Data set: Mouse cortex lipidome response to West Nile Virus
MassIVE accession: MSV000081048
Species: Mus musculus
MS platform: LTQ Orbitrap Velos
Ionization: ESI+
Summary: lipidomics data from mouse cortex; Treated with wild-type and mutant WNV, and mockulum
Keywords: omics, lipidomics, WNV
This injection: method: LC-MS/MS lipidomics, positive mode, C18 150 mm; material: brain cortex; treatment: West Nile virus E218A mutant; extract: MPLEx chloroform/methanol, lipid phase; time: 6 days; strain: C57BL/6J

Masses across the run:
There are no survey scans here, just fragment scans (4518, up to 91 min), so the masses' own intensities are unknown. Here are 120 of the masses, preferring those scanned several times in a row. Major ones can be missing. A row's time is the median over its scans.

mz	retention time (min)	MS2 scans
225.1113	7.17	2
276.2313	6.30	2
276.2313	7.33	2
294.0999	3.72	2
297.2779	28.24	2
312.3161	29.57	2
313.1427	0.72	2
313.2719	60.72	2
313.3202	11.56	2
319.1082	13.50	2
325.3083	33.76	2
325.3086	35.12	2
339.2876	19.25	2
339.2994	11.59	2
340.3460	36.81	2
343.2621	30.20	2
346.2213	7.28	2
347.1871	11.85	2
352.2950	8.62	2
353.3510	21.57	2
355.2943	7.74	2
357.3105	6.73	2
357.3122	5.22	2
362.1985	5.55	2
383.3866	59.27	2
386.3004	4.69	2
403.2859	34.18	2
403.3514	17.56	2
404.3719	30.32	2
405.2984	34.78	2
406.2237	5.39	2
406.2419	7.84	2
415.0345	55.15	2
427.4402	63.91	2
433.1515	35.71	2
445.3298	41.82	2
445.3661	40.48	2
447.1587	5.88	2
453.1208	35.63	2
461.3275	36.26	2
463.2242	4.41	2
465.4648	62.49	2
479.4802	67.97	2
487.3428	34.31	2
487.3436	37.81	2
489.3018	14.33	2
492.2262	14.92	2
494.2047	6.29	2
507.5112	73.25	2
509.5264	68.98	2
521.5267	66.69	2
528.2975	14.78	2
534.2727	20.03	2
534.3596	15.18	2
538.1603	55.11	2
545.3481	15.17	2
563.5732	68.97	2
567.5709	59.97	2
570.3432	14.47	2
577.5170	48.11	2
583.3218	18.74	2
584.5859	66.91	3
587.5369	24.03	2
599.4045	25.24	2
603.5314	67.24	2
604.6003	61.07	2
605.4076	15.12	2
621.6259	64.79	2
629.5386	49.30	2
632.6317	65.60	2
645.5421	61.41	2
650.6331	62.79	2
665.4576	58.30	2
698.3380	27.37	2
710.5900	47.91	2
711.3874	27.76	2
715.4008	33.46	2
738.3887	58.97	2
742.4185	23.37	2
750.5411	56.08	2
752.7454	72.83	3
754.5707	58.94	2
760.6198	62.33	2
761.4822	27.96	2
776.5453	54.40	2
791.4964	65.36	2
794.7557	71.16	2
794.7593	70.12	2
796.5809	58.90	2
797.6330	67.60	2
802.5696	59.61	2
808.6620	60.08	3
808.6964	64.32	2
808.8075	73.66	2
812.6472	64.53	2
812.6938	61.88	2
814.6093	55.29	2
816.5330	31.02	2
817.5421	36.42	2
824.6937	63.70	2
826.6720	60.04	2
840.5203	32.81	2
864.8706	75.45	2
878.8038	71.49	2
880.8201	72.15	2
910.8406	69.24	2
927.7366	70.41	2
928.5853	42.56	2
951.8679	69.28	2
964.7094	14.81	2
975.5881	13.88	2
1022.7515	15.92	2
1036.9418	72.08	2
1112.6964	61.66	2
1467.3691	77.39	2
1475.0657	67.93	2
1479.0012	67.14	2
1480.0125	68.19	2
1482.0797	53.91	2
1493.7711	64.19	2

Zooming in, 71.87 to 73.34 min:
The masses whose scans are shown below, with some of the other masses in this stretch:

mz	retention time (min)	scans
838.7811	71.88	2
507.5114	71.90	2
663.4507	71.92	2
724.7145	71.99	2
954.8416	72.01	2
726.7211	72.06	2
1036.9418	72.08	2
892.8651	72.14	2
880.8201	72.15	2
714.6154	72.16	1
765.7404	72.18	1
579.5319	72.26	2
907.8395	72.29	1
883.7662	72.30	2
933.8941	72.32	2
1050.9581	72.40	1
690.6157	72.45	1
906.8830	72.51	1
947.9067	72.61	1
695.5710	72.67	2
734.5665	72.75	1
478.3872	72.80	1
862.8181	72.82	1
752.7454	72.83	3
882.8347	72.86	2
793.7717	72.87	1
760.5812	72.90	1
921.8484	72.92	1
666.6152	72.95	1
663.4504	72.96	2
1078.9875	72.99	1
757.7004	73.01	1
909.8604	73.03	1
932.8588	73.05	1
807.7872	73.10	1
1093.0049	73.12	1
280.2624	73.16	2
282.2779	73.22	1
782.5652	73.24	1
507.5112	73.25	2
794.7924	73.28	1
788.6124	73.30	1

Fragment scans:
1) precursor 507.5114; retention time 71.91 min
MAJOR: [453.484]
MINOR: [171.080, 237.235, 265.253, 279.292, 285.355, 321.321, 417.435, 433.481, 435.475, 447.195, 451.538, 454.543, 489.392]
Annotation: Tentative composition C34H67O2+. A better scan would help confirm this.

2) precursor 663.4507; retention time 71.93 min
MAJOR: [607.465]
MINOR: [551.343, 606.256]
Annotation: [M+H]+ of C42H63O4P, probably Tris(2,4-di-tert-butylphenyl)phosphate, CC(C)(C)c1ccc(OP(=O)(Oc2ccc(C(C)(C)C)cc2C(C)(C)C)Oc2ccc(C(C)(C)C)cc2C(C)(C)C)c(C(C)(C)C)c1. Class: Organic phosphoric acids and derivatives. A better scan would help confirm this.
Possible structures for C42H63O4P [M+H]+ (probability):
  0.79 Tris(2,4-di-tert-butylphenyl)phosphate, CC(C)(C)c1ccc(OP(=O)(Oc2ccc(C(C)(C)C)cc2C(C)(C)C)Oc2ccc(C(C)(C)C)cc2C(C)(C)C)c(C(C)(C)C)c1
  0.03 tris(3,5-ditert-butylphenyl) phosphate, CC(C)(C)c1cc(OP(=O)(Oc2cc(C(C)(C)C)cc(C(C)(C)C)c2)Oc2cc(C(C)(C)C)cc(C(C)(C)C)c2)cc(C(C)(C)C)c1
  0.18 other

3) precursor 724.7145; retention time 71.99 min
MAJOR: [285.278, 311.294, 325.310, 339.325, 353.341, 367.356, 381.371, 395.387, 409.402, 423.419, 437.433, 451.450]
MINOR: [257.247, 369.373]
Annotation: [M+NH4]+ of C46H90O4; a weak lead is 2-hexadecanoyloxytetradecyl hexadecanoate, CCCCCCCCCCCCCCCC(=O)OCC(CCCCCCCCCCCC)OC(=O)CCCCCCCCCCCCCCC or something close to it.
Peaks:
  451.450 = C30H59O2+
  437.433 = C29H57O2+
  423.419 = C28H55O2+
  409.402 = C27H53O2+
  395.387 = C26H51O2+
  381.371 = C25H49O2+
  369.373 = C24H49O2+
  367.356 = C24H47O2+
  353.341 = C23H45O2+
  339.325 = C22H43O2+
  325.310 = C21H41O2+
  311.294 = C20H39O2+
  285.278 = C18H37O2+
  257.247 = C16H33O2+

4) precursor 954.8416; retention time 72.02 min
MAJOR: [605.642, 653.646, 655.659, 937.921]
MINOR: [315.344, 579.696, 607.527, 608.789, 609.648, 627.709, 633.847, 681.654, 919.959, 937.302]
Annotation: Composition C61H112NO6+; not identified further. A better scan would help confirm this.

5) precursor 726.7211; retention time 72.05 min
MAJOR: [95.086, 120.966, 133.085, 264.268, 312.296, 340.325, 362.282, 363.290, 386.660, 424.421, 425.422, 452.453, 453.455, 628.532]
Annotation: Tentative composition C46H94NO4+. The selected precursor is its M+2 isotope peak.

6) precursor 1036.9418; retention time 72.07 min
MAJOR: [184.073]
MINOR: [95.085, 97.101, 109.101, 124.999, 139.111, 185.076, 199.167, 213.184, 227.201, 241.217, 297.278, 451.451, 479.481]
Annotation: Small ions: 109.101 C8H13+, 97.101 C7H13+, 95.085 C7H11+.

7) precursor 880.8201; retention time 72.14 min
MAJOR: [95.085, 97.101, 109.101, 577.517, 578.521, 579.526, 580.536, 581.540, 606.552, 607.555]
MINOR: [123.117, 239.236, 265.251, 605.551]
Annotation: Small ions: 123.117 C9H15+, 109.101 C8H13+, 97.101 C7H13+, 95.085 C7H11+.

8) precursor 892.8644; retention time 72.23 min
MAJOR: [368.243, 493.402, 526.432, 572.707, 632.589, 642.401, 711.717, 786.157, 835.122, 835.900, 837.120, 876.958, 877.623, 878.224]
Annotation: Tentative composition C57H114NO5+. A better scan would help confirm this. Much of the strong signal is not assigned to this ion.

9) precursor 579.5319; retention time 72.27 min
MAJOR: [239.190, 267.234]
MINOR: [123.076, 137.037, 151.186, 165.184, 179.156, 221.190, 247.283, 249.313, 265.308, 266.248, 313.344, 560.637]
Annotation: Composition C37H71O4+; not identified further. A better scan would help confirm this.

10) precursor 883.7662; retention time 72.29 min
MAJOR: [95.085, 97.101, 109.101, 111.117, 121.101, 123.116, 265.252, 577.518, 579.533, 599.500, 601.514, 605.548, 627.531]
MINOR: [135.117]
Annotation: C55H104NaO6+; most likely C55H104O6 as [M+Na]+. No structure assigned. Class: Glycerolipids. A better scan would help confirm this.
Peaks:
  627.531 = C39H72NaO4+
  601.514 = C37H70NaO4+
  599.500 = C37H68NaO4+
  265.252 = C18H33O+
  135.117 = C10H15+
  123.116 = C9H15+
  121.101 = C9H13+
  111.117 = C8H15+
  109.101 = C8H13+
  97.101 = C7H13+
  95.085 = C7H11+

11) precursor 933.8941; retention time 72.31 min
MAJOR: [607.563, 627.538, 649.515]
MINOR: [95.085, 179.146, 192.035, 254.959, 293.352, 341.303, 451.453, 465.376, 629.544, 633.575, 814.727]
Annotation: Tentative composition C59H117N2O5+. This ion alone may not settle the call.

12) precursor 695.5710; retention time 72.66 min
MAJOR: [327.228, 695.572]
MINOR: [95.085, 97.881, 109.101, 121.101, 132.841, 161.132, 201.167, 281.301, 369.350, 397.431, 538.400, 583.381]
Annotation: Likely the lipid CE 20:4 (C47H76O2, [M+Na]+). A better scan would help confirm this.
Peaks:
  695.572 = C47H76NaO2+ precursor
  327.228 = C20H32NaO2+
  161.132 = C12H17+
  109.101 = C8H13+

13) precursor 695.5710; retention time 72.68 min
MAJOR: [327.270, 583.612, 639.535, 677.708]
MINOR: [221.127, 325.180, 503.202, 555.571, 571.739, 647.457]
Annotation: Composition C47H76NaO2+; not identified further. A better scan would help confirm this.

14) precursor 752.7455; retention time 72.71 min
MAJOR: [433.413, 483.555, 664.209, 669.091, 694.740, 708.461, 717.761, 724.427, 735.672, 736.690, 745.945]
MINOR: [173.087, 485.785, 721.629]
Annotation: Tentative composition C48H98NO4+. A better scan would help confirm this.

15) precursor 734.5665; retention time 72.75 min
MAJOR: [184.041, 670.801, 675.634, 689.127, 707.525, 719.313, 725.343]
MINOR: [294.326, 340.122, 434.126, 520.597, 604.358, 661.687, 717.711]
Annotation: Tentative composition C40H81NO8P+.

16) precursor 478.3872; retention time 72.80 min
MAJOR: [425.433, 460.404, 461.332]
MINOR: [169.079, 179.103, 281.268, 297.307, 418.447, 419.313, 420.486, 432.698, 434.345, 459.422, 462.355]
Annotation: Tentative composition C29H52NO4+.

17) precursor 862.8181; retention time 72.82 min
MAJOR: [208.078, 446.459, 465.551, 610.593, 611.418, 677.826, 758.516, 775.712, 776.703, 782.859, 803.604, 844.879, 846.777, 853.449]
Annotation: Tentative composition C55H108NO5+. A better scan would help confirm this.

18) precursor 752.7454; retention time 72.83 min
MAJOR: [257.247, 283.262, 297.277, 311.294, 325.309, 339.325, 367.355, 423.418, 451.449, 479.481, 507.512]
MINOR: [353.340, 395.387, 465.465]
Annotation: Tentative composition C48H98NO4+.
Peaks:
  507.512 = C34H67O2+
  479.481 = C32H63O2+
  465.465 = C31H61O2+
  451.449 = C30H59O2+
  423.418 = C28H55O2+
  395.387 = C26H51O2+
  367.355 = C24H47O2+
  353.340 = C23H45O2+
  339.325 = C22H43O2+
  325.309 = C21H41O2+
  311.294 = C20H39O2+
  297.277 = C19H37O2+
  283.262 = C18H35O2+
  257.247 = C16H33O2+

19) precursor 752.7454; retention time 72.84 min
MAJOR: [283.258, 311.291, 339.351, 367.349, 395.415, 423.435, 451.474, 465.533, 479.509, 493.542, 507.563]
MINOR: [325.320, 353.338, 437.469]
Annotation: Tentative composition C48H98NO4+. A better scan would help confirm this.

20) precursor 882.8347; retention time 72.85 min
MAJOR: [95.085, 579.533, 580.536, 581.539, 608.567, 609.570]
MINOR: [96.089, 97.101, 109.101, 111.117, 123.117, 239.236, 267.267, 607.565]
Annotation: Tentative composition C55H110NO6+. The selected precursor is its M+2 isotope peak.

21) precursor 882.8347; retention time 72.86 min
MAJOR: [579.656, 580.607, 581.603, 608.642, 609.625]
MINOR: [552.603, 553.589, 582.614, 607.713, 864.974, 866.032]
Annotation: Tentative composition C55H110NO6+. The selected precursor is its M+2 isotope peak.

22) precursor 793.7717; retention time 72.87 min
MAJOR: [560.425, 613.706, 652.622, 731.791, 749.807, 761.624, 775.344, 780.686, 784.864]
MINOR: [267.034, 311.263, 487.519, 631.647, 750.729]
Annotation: Tentative composition C50H101N2O4+.

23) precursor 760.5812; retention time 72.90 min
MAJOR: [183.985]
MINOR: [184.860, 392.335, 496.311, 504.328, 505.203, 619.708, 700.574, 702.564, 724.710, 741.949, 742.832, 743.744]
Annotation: Composition C42H83NO8P+; not identified further. A better scan would help confirm this.

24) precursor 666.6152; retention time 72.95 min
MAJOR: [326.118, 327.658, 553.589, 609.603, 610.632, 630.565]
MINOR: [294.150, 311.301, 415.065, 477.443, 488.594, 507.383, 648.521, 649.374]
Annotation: Tentative composition C45H80NO2+. A better scan would help confirm this.

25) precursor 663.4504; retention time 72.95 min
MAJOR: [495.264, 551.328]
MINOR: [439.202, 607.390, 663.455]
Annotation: [M+H]+ of C42H63O4P, probably Tris(2,4-di-tert-butylphenyl)phosphate, CC(C)(C)c1ccc(OP(=O)(Oc2ccc(C(C)(C)C)cc2C(C)(C)C)Oc2ccc(C(C)(C)C)cc2C(C)(C)C)c(C(C)(C)C)c1. Class: Organic phosphoric acids and derivatives.
Peaks:
  663.455 = C42H64O4P+ precursor
  607.390 = C38H56O4P+ (C4H8 lost)
  551.328 = C34H48O4P+
  495.264 = C30H40O4P+
  439.202 = C26H32O4P+
Possible structures for C42H63O4P [M+H]+ (probability):
  0.80 Tris(2,4-di-tert-butylphenyl)phosphate, CC(C)(C)c1ccc(OP(=O)(Oc2ccc(C(C)(C)C)cc2C(C)(C)C)Oc2ccc(C(C)(C)C)cc2C(C)(C)C)c(C(C)(C)C)c1
  0.04 tris(3,5-ditert-butylphenyl) phosphate, CC(C)(C)c1cc(OP(=O)(Oc2cc(C(C)(C)C)cc(C(C)(C)C)c2)Oc2cc(C(C)(C)C)cc(C(C)(C)C)c2)cc(C(C)(C)C)c1
  0.16 other

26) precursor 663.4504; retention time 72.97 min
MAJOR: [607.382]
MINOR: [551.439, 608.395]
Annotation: Tentative composition C42H64O4P+. Much of the strong signal is not assigned to this ion.

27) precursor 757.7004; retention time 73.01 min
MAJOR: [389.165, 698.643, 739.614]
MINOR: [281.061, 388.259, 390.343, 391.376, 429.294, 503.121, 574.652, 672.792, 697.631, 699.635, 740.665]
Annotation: Tentative composition C48H94NaO4+. This ion alone may not settle the call.

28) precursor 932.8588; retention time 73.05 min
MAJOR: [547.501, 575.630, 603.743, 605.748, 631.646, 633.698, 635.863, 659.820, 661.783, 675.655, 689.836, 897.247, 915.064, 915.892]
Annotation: Tentative composition C59H114NO6+.

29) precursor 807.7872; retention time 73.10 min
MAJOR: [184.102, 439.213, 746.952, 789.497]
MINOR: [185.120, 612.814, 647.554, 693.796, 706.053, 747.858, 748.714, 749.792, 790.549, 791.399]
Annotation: Tentative composition C51H103N2O4+. This ion alone may not settle the call.

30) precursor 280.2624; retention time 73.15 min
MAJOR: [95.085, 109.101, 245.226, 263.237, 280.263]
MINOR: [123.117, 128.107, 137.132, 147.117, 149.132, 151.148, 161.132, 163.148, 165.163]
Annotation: A weak lead: FA 18:2 amide, C18H33NO, [M+H]+.
Peaks:
  280.263 = C18H34NO+ precursor
  263.237 = C18H31O+ (NH3 lost)
  245.226 = C18H29+ (H2O + NH3 lost)
  165.163 = C12H21+
  163.148 = C12H19+
  151.148 = C11H19+
  149.132 = C11H17+
  147.117 = C11H15+
  137.132 = C10H17+
  128.107 = C7H14NO+
  123.117 = C9H15+
  109.101 = C8H13+
  95.085 = C7H11+

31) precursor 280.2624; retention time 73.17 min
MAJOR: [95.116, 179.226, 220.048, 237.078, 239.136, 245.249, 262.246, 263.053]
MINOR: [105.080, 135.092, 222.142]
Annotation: Composition C18H34NO+; not identified further. A better scan would help confirm this.

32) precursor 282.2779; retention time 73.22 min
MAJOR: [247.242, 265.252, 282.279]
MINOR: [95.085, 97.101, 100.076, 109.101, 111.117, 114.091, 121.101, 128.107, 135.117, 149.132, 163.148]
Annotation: A weak lead: FA 18:1 amide, C18H35NO, [M+H]+.
Peaks:
  282.279 = C18H36NO+ precursor
  265.252 = C18H33O+ (NH3 lost)
  247.242 = C18H31+ (H2O + NH3 lost)
  149.132 = C11H17+
  135.117 = C10H15+
  128.107 = C7H14NO+
  121.101 = C9H13+
  114.091 = C6H12NO+
  111.117 = C8H15+
  109.101 = C8H13+
  100.076 = C5H10NO+
  97.101 = C7H13+
  95.085 = C7H11+

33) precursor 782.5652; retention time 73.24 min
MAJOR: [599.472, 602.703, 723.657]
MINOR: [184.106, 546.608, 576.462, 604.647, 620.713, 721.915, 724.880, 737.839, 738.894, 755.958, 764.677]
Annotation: Tentative composition C44H81NO8P+.

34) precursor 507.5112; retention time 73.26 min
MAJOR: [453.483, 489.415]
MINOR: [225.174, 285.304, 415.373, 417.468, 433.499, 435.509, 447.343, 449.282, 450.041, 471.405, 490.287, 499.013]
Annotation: Tentative composition C34H67O2+. A better scan would help confirm this.

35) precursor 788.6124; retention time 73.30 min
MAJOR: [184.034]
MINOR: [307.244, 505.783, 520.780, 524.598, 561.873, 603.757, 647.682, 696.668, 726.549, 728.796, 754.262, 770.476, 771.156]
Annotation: Tentative composition C44H87NO8P+.

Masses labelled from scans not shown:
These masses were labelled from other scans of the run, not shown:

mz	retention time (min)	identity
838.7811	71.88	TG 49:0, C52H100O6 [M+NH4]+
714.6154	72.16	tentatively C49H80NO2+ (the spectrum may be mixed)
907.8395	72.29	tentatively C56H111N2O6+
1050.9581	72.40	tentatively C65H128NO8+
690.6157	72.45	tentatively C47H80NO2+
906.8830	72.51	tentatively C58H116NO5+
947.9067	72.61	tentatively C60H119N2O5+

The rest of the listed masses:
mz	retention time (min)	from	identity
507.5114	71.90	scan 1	tentatively C34H67O2+
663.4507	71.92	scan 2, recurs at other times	likely Tris(2,4-di-tert-butylphenyl)phosphate, C42H63O4P [M+H]+, usually a lab contaminant (perhaps background, or a peak's tail)
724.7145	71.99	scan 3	tentatively 2-hexadecanoyloxytetradecyl hexadecanoate or an isomer, C46H90O4 [M+NH4]+
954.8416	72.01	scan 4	probably C61H112NO6+
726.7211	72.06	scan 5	perhaps an isotope peak of C46H94NO4+
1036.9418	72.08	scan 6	unassigned
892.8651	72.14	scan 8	tentatively C57H114NO5+ (the spectrum may be mixed)
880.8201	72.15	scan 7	unassigned
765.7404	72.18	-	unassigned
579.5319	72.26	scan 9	probably C37H71O4+
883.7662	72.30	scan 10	probably C55H104O6 [M+Na]+
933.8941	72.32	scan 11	tentatively C59H117N2O5+
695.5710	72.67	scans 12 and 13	likely CE 20:4, C47H76O2 [M+Na]+
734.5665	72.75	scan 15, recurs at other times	tentatively C40H81NO8P+ (perhaps background, or a peak's tail)
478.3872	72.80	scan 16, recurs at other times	tentatively C29H52NO4+ (perhaps background, or a peak's tail)
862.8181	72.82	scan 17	tentatively C55H108NO5+
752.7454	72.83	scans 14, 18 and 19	tentatively C48H98NO4+
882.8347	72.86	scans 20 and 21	perhaps an isotope peak of C55H110NO6+
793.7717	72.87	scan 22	tentatively C50H101N2O4+
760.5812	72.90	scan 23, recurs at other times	probably C42H83NO8P+ (perhaps background, or a peak's tail)
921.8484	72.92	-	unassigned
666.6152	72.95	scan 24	tentatively C45H80NO2+
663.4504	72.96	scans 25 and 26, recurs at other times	likely Tris(2,4-di-tert-butylphenyl)phosphate, C42H63O4P [M+H]+, usually a lab contaminant (perhaps background, or a peak's tail)
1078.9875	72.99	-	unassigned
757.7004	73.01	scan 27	tentatively C48H94NaO4+
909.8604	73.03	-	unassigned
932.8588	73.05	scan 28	tentatively C59H114NO6+
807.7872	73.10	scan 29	tentatively C51H103N2O4+
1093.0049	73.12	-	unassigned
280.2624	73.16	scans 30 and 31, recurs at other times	tentatively FA 18:2 amide, C18H33NO [M+H]+ (perhaps background, or a peak's tail)
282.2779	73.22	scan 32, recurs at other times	tentatively FA 18:1 amide, C18H35NO [M+H]+, usually a lab contaminant (perhaps background, or a peak's tail)
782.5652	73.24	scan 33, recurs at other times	tentatively C44H81NO8P+ (perhaps background, or a peak's tail)
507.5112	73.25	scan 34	tentatively C34H67O2+
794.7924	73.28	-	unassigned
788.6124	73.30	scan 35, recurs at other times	tentatively C44H87NO8P+ (perhaps background, or a peak's tail)